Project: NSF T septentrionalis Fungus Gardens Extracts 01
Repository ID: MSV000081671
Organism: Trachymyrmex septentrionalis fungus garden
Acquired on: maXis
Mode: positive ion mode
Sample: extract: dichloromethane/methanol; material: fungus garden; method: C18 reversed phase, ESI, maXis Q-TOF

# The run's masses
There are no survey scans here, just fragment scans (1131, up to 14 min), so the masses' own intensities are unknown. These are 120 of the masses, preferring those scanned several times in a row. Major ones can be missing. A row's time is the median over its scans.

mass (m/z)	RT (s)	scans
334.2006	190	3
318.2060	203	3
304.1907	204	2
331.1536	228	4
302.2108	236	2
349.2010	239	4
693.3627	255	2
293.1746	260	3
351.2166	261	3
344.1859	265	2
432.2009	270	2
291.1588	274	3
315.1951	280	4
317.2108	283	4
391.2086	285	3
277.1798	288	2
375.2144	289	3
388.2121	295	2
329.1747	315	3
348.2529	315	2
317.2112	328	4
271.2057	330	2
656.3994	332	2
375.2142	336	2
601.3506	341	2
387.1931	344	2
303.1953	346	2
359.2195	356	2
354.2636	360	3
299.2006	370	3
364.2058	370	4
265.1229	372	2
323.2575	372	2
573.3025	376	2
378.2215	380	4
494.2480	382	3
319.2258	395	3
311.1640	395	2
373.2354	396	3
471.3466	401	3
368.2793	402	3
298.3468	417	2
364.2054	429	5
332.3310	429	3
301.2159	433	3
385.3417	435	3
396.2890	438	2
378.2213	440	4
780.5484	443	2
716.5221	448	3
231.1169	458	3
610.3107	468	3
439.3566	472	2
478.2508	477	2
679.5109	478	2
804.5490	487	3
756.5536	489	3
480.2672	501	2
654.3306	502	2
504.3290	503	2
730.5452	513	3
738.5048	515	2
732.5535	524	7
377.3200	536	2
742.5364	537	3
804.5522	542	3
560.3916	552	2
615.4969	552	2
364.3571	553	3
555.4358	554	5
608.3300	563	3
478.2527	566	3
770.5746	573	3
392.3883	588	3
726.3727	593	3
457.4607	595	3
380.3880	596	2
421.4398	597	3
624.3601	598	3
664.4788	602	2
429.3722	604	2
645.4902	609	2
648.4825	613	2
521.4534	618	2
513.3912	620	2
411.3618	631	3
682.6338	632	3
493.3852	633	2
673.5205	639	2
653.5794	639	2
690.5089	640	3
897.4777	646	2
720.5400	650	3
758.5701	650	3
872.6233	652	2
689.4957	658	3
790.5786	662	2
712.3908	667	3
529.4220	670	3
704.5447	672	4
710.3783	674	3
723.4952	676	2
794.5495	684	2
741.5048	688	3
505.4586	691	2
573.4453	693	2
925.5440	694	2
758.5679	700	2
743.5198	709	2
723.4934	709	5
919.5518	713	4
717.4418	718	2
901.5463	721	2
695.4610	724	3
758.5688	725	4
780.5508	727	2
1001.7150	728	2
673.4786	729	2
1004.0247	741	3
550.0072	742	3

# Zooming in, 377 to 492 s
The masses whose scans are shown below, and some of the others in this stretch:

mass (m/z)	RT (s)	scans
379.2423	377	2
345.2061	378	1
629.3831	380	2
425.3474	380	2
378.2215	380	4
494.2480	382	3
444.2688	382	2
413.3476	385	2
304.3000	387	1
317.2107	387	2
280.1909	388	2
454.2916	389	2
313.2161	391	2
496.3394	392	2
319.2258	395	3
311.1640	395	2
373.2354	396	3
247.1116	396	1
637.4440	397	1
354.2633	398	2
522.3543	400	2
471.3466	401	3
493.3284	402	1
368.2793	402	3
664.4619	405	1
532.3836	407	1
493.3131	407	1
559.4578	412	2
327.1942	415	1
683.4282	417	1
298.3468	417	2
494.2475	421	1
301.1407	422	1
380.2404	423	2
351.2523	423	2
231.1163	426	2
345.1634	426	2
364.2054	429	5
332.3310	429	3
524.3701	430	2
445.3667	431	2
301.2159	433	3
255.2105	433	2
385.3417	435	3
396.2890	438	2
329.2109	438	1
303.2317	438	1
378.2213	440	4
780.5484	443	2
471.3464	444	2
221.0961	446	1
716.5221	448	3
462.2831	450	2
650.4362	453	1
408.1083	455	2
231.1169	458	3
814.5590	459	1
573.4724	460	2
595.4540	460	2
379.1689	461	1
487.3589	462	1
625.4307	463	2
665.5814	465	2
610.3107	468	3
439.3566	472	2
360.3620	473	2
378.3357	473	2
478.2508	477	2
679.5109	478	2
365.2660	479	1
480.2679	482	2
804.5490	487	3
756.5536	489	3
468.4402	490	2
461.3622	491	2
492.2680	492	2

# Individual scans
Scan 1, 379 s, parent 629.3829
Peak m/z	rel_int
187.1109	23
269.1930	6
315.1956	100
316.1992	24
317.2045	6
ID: Composition C40H53O6+; not identified further. Confidence 0.96.
Assigned peaks: 187.1109 C13H15O+; 315.1956 C20H27O3+

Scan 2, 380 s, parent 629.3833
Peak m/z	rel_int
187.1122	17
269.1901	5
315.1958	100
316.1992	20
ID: Composition C40H53O6+; not identified further. Confidence 0.96. Likely class: Prenol lipids.
Assigned peaks: 187.1122 C13H15O+; 269.1901 C19H25O+; 315.1958 C20H27O3+

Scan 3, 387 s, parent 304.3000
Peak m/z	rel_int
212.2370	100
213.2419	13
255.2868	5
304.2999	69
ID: Composition C21H38N+; not identified further. Confidence 0.96.
Assigned peaks: 212.2370 C14H30N+; 304.2999 precursor

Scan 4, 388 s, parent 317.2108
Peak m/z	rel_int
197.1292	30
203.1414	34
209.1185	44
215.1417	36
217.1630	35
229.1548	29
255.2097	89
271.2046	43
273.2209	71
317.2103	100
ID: C20H29O3+; most likely C20H28O3 as [M+H]+. No structure assigned.

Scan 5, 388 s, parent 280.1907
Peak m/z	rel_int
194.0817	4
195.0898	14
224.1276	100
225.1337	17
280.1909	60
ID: C16H26NO3+; most likely C16H25NO3 as [M+H]+. No structure assigned. This scan alone may not settle the call. Confidence 0.72.
Assigned peaks: 194.0817 C10H12NO3+; 224.1276 C12H18NO3+; 280.1909 precursor

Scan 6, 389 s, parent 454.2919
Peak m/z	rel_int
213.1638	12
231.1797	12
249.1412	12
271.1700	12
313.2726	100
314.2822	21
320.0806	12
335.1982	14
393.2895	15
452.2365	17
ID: Ion formula probably C21H45NO7P+. Confidence 0.59. Likely class: Glycerophospholipids.
Assigned peaks: 213.1638 C16H21+; 313.2726 C19H37O3+; 335.1982 C16H32O5P+

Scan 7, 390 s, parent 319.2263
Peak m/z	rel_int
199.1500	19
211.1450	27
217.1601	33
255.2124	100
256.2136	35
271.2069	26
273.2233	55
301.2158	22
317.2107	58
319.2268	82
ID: Composition C20H31O3+; not identified further.

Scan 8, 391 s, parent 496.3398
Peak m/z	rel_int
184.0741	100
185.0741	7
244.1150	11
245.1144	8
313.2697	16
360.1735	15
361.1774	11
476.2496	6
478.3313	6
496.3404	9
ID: Composition C24H51NO7P+; not identified further. Confidence 0.99.
Assigned peaks: 184.0741 C5H15NO4P+; 245.1144 C8H22O6P+; 496.3404 precursor

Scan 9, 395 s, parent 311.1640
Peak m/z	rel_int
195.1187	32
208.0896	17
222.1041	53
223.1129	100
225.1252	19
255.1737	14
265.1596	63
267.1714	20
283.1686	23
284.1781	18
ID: C20H23O3+; most likely C20H22O3 as [M+H]+. No structure assigned.

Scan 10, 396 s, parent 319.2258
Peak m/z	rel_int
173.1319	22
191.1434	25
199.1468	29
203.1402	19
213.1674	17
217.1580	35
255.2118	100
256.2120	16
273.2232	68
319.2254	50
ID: Composition C20H31O3+; not identified further. This scan alone may not settle the call.

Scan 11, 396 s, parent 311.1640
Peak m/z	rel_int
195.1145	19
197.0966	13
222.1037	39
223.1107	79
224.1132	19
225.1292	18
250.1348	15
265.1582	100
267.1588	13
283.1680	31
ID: Composition C20H23O3+; not identified further. Confidence 1.00.
Assigned peaks: 197.0966 C14H13O+; 222.1037 C16H14O+•; 223.1107 C16H15O+; 250.1348 C18H18O+•; 265.1582 C19H21O+; 283.1680 C19H23O2+

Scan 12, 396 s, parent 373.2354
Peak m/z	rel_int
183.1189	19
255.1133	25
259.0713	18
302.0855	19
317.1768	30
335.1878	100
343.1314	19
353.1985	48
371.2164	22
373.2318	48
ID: Ion formula probably C21H34NaO4+. Another ion of the same compound would help confirm this. Some main peaks are unassigned, so the spectrum may be mixed.

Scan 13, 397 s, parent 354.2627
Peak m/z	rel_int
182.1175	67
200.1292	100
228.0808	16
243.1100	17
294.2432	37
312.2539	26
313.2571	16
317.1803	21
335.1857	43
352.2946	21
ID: Ion formula probably C20H36NO4+. Some main peaks are unassigned, so the spectrum may be mixed.

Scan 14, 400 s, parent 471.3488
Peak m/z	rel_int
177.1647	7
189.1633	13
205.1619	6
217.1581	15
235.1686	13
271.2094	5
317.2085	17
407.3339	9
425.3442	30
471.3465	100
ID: Composition C30H47O4+; not identified further. This scan alone may not settle the call.

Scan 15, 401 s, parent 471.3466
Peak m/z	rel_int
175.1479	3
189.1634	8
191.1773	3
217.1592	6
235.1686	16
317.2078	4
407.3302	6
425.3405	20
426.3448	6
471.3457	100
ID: Composition C30H47O4+; not identified further. Confidence 1.00.
Assigned peaks: 175.1479 C13H19+; 189.1634 C14H21+; 217.1592 C15H21O+; 235.1686 C15H23O2+; 407.3302 C29H43O+; 425.3405 C29H45O2+; 471.3457 precursor

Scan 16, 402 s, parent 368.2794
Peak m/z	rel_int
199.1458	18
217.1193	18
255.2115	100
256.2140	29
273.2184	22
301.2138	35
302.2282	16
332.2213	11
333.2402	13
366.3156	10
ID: Composition C21H38NO4+; not identified further. This scan alone may not settle the call.

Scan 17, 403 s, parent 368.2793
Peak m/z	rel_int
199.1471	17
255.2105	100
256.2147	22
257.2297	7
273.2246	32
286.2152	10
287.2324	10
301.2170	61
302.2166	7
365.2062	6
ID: C21H38NO4+; most likely C21H34O4 as [M+NH4]+. No structure assigned. Confidence 0.95.
Assigned peaks: 199.1471 C15H19+; 255.2105 C19H27+; 286.2152 C19H28NO+; 301.2170 C20H29O2+

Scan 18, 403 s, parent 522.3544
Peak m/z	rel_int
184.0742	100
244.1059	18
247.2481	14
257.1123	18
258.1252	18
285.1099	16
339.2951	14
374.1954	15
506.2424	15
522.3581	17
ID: Ion formula probably C26H53NO7P+.

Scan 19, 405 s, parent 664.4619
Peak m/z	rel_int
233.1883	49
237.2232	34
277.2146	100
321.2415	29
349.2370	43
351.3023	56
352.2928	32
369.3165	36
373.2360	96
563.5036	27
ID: Ion formula probably C34H66NO11+. This scan alone may not settle the call.

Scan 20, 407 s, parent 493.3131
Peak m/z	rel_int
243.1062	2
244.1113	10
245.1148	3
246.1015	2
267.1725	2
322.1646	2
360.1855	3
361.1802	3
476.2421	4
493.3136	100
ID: Ion formula probably C26H46NaO7+. Another ion of the same compound would help confirm this.

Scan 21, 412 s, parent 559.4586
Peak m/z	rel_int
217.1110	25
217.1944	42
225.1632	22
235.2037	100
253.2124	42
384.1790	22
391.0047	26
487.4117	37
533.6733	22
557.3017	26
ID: Ion formula probably C32H63O7+. This scan alone may not settle the call. Some main peaks are unassigned, so the spectrum may be mixed.

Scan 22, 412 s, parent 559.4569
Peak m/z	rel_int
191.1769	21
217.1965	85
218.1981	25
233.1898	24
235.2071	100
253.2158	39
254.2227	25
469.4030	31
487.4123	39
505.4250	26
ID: Ion formula probably C32H63O7+.

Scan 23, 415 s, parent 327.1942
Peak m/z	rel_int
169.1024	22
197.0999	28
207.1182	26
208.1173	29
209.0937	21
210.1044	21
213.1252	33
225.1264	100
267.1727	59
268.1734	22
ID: Ion formula probably C21H27O3+.

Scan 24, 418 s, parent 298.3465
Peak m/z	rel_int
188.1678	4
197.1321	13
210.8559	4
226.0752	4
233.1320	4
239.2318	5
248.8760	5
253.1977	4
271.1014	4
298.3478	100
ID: Ion formula probably C20H44N+.

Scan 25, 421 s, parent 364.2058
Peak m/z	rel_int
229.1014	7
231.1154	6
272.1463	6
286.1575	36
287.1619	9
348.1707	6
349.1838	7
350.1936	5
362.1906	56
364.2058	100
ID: C27H26N+; most likely C27H25N as [M+H]+. No structure assigned.

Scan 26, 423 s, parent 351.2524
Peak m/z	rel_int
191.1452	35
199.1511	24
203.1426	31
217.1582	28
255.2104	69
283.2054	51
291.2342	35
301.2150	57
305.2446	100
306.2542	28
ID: Composition C21H35O4+; not identified further.

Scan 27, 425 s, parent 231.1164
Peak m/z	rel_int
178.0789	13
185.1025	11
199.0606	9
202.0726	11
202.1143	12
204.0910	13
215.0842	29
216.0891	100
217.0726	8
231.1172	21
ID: Composition C18H15+; not identified further. This scan alone may not settle the call. Some main peaks are unassigned, so the spectrum may be mixed.

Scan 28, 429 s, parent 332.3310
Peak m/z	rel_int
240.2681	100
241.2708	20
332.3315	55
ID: [M]+ of C23H42N: Benzyl-dimethyl-tetradecylammonium, CCCCCCCCCCCCCC[N+](C)(C)Cc1ccccc1, or an isomer much like it. Confidence 0.93.
Assigned peaks: 240.2681 C16H34N+; 332.3315 precursor

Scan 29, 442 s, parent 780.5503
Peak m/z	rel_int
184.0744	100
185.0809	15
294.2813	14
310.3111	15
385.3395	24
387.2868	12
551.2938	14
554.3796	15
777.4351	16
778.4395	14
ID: Lipid: PC 36:5 (C44H78NO8P, [M+H]+).
Assigned peaks: 185.0809 C9H13O4+; 310.3111 C20H40NO+; 554.3796 C27H57NO8P+

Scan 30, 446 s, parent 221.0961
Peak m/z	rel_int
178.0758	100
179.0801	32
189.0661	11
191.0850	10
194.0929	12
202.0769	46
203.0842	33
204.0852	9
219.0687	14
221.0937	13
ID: C16H13O+; most likely C16H12O as [M+H]+. No structure assigned. Some main peaks are unassigned, so the spectrum may be mixed.

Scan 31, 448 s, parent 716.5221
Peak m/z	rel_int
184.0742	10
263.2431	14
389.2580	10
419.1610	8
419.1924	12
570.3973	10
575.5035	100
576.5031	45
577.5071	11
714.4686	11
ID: Composition C39H75NO8P+; not identified further. Confidence 0.99. Likely class: Glycerophospholipids.
Assigned peaks: 575.5035 C37H67O4+

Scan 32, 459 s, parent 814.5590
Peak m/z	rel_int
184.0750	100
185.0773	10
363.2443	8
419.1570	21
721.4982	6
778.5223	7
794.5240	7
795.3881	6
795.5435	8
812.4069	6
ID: Composition C44H81NO10P+; not identified further. Confidence 0.93. Likely class: Glycerophospholipids.
Assigned peaks: 184.0750 C12H10NO+; 721.4982 C38H74O10P+

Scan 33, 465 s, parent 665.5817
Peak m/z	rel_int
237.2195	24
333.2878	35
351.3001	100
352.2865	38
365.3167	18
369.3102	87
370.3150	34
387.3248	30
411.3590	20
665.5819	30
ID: C40H77N2O5+; most likely C40H76N2O5 as [M+H]+. No structure assigned. Confidence 0.94. Likely class: Carboxylic acids and derivatives.
Chance of each structure for C40H76N2O5 [M+H]+: CCCCCCCCCCCCCC(CC(=O)NC(CCCN)C(=O)O)OC(=O)CCCCCCCCCC1CC1CCCCCC, p=0.21; CCCCCCCCCC=CCCCCCCCC(=O)OC(CCCCCCCC)CCCCCCC(=O)NC(CCCN)C(=O)O, p=0.18; something else, p=0.61
Assigned peaks: 351.3001 C21H39N2O2+; 352.2865 C24H36N2+•; 365.3167 C22H41N2O2+; 369.3102 C21H41N2O3+; 411.3590 C24H47N2O3+; 665.5819 precursor

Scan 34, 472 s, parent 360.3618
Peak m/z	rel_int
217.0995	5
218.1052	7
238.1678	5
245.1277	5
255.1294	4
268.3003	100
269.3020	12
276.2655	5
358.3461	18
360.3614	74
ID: Composition C25H46N+; not identified further. Confidence 1.00.
Assigned peaks: 268.3003 C18H38N+; 360.3614 precursor

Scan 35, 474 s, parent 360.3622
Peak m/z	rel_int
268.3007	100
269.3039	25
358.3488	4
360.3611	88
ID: [M]+ of C25H46N; a weak lead is Cetalkonium, CCCCCCCCCCCCCCCC[N+](C)(C)Cc1ccccc1 or something close to it. Confidence 0.56.
Assigned peaks: 268.3007 C18H38N+; 360.3611 precursor

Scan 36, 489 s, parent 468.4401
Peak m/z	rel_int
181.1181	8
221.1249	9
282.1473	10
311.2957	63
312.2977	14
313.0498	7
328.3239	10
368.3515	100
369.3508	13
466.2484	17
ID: Composition C29H58NO3+; not identified further. Confidence 0.98.
Assigned peaks: 368.3515 C23H46NO2+; 369.3508 C27H45+

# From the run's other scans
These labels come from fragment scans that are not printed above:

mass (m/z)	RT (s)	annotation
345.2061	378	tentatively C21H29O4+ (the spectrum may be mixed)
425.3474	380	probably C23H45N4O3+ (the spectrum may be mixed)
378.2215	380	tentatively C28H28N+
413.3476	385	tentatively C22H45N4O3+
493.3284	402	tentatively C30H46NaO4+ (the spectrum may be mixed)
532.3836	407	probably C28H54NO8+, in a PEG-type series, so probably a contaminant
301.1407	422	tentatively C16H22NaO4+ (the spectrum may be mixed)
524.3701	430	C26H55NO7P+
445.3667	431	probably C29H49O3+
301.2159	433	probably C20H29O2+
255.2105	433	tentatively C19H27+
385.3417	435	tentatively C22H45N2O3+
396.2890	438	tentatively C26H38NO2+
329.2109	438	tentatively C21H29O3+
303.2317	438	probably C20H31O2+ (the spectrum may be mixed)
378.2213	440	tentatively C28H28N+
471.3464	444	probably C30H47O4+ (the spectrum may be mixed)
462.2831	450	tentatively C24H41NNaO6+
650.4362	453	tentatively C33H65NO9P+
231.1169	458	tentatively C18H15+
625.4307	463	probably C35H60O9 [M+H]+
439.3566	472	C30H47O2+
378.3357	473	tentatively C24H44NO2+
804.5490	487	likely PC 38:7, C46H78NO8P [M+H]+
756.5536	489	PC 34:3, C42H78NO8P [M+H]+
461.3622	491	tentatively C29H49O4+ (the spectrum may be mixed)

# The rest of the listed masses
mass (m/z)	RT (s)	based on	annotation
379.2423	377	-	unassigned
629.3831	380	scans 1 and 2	C40H53O6+
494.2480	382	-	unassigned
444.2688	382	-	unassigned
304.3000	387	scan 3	C21H38N+
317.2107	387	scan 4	probably C20H28O3 [M+H]+
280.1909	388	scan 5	probably C16H25NO3 [M+H]+
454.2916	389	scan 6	tentatively C21H45NO7P+
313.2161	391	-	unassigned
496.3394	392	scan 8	C24H51NO7P+
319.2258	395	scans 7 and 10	probably C20H31O3+
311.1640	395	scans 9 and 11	probably C20H22O3 [M+H]+
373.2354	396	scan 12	tentatively C21H34NaO4+ (the spectrum may be mixed)
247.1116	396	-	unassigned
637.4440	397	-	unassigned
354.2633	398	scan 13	tentatively C20H36NO4+ (the spectrum may be mixed)
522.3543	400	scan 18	tentatively C26H53NO7P+
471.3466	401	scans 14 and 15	probably C30H47O4+
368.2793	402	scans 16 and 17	probably C21H34O4 [M+NH4]+
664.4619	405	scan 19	tentatively C34H66NO11+, in a PEG-type series, so probably a contaminant
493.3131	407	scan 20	tentatively C26H46NaO7+
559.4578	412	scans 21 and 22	tentatively C32H63O7+ (the spectrum may be mixed)
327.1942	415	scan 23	tentatively C21H27O3+
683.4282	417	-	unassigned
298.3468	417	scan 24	tentatively C20H44N+
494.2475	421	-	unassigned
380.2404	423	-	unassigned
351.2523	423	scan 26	probably C21H35O4+
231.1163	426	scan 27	probably C18H15+ (the spectrum may be mixed)
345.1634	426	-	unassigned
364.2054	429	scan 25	probably C27H25N [M+H]+
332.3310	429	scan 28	Benzyl-dimethyl-tetradecylammonium or an isomer, C23H42N [M]+, usually a lab contaminant
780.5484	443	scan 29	PC 36:5, C44H78NO8P [M+H]+
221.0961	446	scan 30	probably C16H12O [M+H]+ (the spectrum may be mixed)
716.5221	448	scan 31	C39H75NO8P+
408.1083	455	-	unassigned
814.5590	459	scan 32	C44H81NO10P+
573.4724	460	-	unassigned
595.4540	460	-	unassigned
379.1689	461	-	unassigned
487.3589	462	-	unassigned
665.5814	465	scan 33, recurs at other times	probably C40H76N2O5 [M+H]+ (perhaps background, or a peak's tail)
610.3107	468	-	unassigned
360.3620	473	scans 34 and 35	tentatively Cetalkonium or an isomer, C25H46N [M]+, usually a lab contaminant
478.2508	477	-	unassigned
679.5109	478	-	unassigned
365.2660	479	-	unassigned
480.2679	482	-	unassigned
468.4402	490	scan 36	C29H58NO3+
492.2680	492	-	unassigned